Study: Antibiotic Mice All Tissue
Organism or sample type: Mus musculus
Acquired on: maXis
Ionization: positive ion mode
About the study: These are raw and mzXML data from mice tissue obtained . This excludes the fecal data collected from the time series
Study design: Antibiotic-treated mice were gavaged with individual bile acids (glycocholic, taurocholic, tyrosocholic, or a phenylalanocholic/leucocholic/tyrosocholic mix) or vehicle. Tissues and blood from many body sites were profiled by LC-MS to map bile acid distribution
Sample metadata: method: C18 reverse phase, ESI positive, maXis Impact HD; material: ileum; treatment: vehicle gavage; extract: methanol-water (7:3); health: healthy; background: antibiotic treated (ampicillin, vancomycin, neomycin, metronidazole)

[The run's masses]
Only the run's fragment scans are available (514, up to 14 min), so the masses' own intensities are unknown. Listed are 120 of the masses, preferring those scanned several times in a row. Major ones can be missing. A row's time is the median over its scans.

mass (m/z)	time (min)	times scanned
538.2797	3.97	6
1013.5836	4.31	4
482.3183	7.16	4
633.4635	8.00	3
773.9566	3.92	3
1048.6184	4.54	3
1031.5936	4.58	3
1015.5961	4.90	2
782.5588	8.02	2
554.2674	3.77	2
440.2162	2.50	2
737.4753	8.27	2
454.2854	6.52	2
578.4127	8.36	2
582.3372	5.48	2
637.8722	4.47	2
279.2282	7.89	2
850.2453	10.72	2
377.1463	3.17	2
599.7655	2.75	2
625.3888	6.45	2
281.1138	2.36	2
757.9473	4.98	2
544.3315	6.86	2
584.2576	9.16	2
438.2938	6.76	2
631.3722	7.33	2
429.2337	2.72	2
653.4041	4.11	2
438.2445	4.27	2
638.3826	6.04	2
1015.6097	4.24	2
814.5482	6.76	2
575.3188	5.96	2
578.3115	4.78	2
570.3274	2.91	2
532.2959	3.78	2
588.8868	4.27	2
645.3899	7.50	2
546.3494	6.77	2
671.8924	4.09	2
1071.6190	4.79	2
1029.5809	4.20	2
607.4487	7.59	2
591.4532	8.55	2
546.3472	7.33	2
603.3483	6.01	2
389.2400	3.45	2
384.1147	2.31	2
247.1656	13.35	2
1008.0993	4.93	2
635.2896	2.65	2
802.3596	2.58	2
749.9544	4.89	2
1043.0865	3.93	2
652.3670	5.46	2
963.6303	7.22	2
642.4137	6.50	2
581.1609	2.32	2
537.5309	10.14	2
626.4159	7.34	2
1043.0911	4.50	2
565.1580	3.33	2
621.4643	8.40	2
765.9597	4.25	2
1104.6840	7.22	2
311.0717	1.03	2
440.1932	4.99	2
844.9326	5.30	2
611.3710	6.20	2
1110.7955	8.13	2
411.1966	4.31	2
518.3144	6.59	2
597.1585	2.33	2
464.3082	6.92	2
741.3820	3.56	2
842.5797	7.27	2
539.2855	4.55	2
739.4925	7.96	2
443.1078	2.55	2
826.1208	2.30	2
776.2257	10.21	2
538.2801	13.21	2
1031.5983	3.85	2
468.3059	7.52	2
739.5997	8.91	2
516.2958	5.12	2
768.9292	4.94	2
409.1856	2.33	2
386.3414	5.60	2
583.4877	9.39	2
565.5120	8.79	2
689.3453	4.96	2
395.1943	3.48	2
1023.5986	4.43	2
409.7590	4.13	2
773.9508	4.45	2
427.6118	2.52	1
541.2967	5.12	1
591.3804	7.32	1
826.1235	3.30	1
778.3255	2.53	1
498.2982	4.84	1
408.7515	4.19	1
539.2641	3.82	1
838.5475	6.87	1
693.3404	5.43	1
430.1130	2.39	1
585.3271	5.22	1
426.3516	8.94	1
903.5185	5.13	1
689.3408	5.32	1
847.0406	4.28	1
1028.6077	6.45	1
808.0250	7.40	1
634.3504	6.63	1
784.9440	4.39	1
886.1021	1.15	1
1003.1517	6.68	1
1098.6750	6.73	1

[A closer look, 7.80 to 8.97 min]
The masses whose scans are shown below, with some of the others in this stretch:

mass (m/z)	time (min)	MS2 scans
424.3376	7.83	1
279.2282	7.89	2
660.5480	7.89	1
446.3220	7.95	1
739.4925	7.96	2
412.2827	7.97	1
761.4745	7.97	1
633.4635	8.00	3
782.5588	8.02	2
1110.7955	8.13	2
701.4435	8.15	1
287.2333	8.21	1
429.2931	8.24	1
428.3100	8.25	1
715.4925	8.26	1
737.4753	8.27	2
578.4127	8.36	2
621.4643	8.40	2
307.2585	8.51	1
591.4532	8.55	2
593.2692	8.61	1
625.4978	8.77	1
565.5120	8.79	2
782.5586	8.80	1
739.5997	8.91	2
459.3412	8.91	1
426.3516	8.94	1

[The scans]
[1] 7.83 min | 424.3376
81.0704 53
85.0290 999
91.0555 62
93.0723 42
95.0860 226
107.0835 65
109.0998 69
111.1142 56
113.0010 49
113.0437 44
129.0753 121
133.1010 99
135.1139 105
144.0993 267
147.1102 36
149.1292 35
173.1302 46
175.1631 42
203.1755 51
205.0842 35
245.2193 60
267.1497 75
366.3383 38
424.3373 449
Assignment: Small ions: 133.1010 C10H13+, 95.0860 C7H11+, 85.0290 C4H5O2+, 81.0704 C6H9+.

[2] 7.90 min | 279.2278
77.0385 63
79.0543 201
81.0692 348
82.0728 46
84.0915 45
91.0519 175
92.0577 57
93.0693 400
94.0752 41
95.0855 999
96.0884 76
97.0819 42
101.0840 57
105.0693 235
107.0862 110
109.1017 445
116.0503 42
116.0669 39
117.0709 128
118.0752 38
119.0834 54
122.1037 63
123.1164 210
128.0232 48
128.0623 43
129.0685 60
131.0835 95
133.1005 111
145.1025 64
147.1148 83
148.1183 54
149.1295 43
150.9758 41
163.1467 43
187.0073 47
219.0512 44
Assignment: Small ions: 79.0543 C6H7+, 77.0385 C6H5+.

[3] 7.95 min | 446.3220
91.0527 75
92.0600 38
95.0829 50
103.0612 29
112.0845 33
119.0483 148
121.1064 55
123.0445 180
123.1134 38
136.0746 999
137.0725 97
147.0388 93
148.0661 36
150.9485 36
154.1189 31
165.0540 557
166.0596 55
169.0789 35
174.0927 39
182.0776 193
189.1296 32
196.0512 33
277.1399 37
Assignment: Tentative composition C27H44NO4+. A better scan would help confirm this. Estimated probability 0.77.
Peaks: m/z 165.0540 C9H9O3+; m/z 136.0746 C8H10NO+; m/z 123.0445 C7H7O2+; m/z 119.0483 C8H7O+

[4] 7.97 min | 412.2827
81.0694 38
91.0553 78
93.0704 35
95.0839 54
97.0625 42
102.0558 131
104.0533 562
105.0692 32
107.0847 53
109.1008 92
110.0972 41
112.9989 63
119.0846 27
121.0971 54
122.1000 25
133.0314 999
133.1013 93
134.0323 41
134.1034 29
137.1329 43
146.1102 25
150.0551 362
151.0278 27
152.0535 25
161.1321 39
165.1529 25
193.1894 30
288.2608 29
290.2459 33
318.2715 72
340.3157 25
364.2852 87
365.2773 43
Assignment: Small ions: 133.1013 C10H13+, 109.1008 C8H13+, 102.0558 C4H8NO2+.

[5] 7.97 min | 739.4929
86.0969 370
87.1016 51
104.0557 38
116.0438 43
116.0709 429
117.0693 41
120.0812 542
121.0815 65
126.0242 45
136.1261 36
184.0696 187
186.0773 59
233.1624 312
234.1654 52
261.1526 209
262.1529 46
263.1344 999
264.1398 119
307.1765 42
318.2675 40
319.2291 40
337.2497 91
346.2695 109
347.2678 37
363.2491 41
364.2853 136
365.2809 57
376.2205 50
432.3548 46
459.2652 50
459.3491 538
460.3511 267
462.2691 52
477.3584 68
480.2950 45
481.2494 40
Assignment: Ion C42H67N4O7+, likely [M+H]+ of C42H66N4O7; structure open. Estimated probability 0.90. Likely class: Carboxylic acids and derivatives. A better scan would help confirm this.
Peaks: m/z 480.2950 C26H42NO7+; m/z 376.2205 C20H30N3O4+; m/z 364.2853 C22H38NO3+; m/z 363.2491 C17H35N2O6+; m/z 346.2695 C17H36N3O4+; m/z 263.1344 C9H19N4O5+; m/z 262.1529 C14H20N3O2+; m/z 261.1526 C19H19N+•; m/z 120.0812 C8H10N+; m/z 117.0693 C9H9+; m/z 116.0709 C5H10NO2+; m/z 86.0969 C5H12N+

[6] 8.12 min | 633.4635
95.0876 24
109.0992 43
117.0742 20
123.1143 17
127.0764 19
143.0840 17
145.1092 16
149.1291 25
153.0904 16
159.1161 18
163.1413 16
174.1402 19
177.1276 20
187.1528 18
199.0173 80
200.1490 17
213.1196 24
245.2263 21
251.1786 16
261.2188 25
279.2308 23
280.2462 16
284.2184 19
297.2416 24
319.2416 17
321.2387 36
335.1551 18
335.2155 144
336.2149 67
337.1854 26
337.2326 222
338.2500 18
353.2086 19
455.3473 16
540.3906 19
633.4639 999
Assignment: Tentative composition C36H66NaO7+. A better scan would help confirm this. Estimated probability 0.60.
Peaks: m/z 633.4639 C36H66NaO7+ (precursor); m/z 455.3473 C28H48NaO3+ loss of C8H18O4; m/z 337.2326 C18H34NaO4+; m/z 321.2387 C18H34NaO3+; m/z 319.2416 C24H31+; m/z 251.1786 C19H23+; m/z 245.2263 C18H29+; m/z 177.1276 C12H17O+; m/z 159.1161 C12H15+; m/z 153.0904 C9H13O2+

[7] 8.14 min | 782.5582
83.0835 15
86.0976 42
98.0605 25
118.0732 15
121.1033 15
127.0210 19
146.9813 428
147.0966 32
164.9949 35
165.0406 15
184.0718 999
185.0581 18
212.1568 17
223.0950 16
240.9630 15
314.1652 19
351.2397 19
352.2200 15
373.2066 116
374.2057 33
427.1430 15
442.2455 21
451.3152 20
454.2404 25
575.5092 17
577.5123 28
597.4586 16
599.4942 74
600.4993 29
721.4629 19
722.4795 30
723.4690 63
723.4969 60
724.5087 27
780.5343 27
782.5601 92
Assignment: Tentative composition C42H82NNaO8P+. Estimated probability 0.64.
Peaks: m/z 782.5601 C42H82NNaO8P+ (precursor); m/z 723.4969 C39H73NaO8P+ loss of C3H9N; m/z 146.9813 C2H5NaO4P+

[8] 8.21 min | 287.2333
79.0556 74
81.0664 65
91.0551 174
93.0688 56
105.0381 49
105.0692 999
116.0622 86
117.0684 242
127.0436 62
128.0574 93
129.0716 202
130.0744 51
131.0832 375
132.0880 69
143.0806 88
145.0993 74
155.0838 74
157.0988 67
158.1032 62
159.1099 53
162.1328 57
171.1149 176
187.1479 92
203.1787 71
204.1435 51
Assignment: No confident match or formula.

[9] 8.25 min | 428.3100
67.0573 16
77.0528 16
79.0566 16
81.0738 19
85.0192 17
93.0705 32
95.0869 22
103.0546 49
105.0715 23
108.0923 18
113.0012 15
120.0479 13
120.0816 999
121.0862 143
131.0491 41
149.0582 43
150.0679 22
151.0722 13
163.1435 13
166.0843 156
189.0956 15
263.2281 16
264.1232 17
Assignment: Small ions: 120.0816 C8H10N+. Possible markers: 120.0816 (phenylalanine immonium). Formula candidates: C22H42N3O5+ 0.15.

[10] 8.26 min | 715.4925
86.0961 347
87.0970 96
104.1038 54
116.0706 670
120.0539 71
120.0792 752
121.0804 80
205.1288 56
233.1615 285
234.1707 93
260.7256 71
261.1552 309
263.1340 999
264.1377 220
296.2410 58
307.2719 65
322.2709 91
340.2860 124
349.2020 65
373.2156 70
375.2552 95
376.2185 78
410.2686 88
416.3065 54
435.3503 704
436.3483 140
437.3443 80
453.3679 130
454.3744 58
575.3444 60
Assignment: Ion C40H67N4O7+, likely [M+H]+ of C40H66N4O7; structure open. Estimated probability 0.94. Likely class: Polypeptides.
Peaks: m/z 575.3444 C30H47N4O7+ loss of C10H20; m/z 453.3679 C26H49N2O4+; m/z 410.2686 C26H36NO3+; m/z 375.2552 C24H31N4+; m/z 373.2156 C26H29O2+; m/z 263.1340 C9H19N4O5+; m/z 261.1552 C10H21N4O4+; m/z 234.1707 C11H24NO4+; m/z 205.1288 C7H17N4O3+; m/z 116.0706 C5H10NO2+; m/z 86.0961 C5H12N+

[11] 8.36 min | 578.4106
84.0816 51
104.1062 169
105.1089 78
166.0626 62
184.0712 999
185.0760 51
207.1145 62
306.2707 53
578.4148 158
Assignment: Small ions: 104.1062 C5H14NO+, 84.0816 C5H10N+. Possible markers: 104.1062 (choline).

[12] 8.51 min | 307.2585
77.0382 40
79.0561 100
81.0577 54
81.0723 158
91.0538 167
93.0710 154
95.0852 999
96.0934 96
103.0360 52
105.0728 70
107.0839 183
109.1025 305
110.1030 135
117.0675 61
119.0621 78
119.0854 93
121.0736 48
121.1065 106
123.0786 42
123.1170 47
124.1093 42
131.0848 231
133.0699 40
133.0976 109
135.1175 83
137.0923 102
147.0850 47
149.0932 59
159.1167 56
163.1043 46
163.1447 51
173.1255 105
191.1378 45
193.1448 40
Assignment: Small ions: 95.0852 C7H11+, 91.0538 C7H7+. Possible markers: 91.0538 (benzyl or tropylium).

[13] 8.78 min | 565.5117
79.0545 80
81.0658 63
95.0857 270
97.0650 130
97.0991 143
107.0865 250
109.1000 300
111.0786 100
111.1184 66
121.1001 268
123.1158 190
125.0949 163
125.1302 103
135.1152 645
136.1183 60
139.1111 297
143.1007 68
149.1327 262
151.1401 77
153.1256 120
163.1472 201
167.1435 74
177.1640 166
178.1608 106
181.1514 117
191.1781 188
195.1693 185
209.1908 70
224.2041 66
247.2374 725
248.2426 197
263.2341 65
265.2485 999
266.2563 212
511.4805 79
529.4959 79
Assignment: Small ions: 167.1435 C11H19O+, 149.1327 C11H17+, 107.0865 C8H11+, 95.0857 C7H11+, 79.0545 C6H7+.

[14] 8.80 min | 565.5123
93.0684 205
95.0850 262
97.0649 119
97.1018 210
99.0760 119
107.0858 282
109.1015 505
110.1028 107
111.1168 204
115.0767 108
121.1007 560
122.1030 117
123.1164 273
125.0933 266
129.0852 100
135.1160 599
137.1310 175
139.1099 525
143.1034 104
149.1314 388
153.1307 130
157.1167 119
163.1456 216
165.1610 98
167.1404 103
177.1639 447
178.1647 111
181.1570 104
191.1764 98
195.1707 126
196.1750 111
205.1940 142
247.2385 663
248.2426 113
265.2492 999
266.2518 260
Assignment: The ion is C36H69O4+.

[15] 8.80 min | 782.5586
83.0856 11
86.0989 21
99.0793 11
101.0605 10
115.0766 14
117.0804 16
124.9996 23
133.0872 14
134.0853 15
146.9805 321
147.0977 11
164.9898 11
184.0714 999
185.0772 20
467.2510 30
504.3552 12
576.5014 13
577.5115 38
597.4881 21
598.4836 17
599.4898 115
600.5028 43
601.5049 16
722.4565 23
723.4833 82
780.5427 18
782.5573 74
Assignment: Tentative composition C42H82NNaO8P+. Estimated probability 0.64. Likely class: Glycerophospholipids.
Peaks: m/z 782.5573 C42H82NNaO8P+ (precursor); m/z 146.9805 C2H5NaO4P+

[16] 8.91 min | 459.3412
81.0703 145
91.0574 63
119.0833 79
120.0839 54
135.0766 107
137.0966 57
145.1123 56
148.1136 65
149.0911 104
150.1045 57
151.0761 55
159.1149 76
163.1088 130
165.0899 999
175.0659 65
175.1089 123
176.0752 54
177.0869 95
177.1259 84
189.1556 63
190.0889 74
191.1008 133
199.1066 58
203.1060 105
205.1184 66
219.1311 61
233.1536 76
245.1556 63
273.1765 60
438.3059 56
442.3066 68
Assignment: Small ions: 151.0761 C9H11O2+, 149.0911 C5H13N2O3+, 137.0966 C9H13O+, 81.0703 C6H9+.

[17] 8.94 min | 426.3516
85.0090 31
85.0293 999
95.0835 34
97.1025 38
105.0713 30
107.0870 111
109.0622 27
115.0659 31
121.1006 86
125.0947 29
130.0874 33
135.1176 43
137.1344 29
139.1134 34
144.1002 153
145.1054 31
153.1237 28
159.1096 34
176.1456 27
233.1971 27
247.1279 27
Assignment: Small ions: 121.1006 C9H13+, 85.0293 C4H5O2+.

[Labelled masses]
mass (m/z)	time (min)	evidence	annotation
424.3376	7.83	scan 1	not assigned
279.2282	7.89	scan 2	not assigned
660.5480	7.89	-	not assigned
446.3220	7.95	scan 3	tentatively C27H44NO4+
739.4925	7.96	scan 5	probably C42H66N4O7 [M+H]+
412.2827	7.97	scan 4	not assigned
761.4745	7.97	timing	probably [M+Na]+ of the molecule that gives 739.4925 (C42H66N4O7)
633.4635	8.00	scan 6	tentatively C36H66NaO7+
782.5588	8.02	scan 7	tentatively C42H82NNaO8P+
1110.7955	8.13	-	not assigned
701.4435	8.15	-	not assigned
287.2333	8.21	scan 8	not assigned
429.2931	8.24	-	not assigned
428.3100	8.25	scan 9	not assigned
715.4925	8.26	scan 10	probably C40H66N4O7 [M+H]+
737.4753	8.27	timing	probably [M+Na]+ of the molecule that gives 715.4925 (C40H66N4O7)
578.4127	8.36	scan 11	not assigned
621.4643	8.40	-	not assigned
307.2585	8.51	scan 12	not assigned
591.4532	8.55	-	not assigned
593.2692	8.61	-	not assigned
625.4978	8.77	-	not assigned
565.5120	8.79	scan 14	probably C36H69O4+
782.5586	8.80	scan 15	tentatively C42H82NNaO8P+
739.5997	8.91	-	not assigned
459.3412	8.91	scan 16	not assigned
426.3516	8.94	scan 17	not assigned

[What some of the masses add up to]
- At 7.96 min, 2 masses probably come from one molecule, C42H66N4O7: 739.4925 [M+H]+ and 761.4745 [M+Na]+.
- At 8.26 min, 2 masses probably come from one molecule, C40H66N4O7: 715.4925 [M+H]+ and 737.4753 [M+Na]+.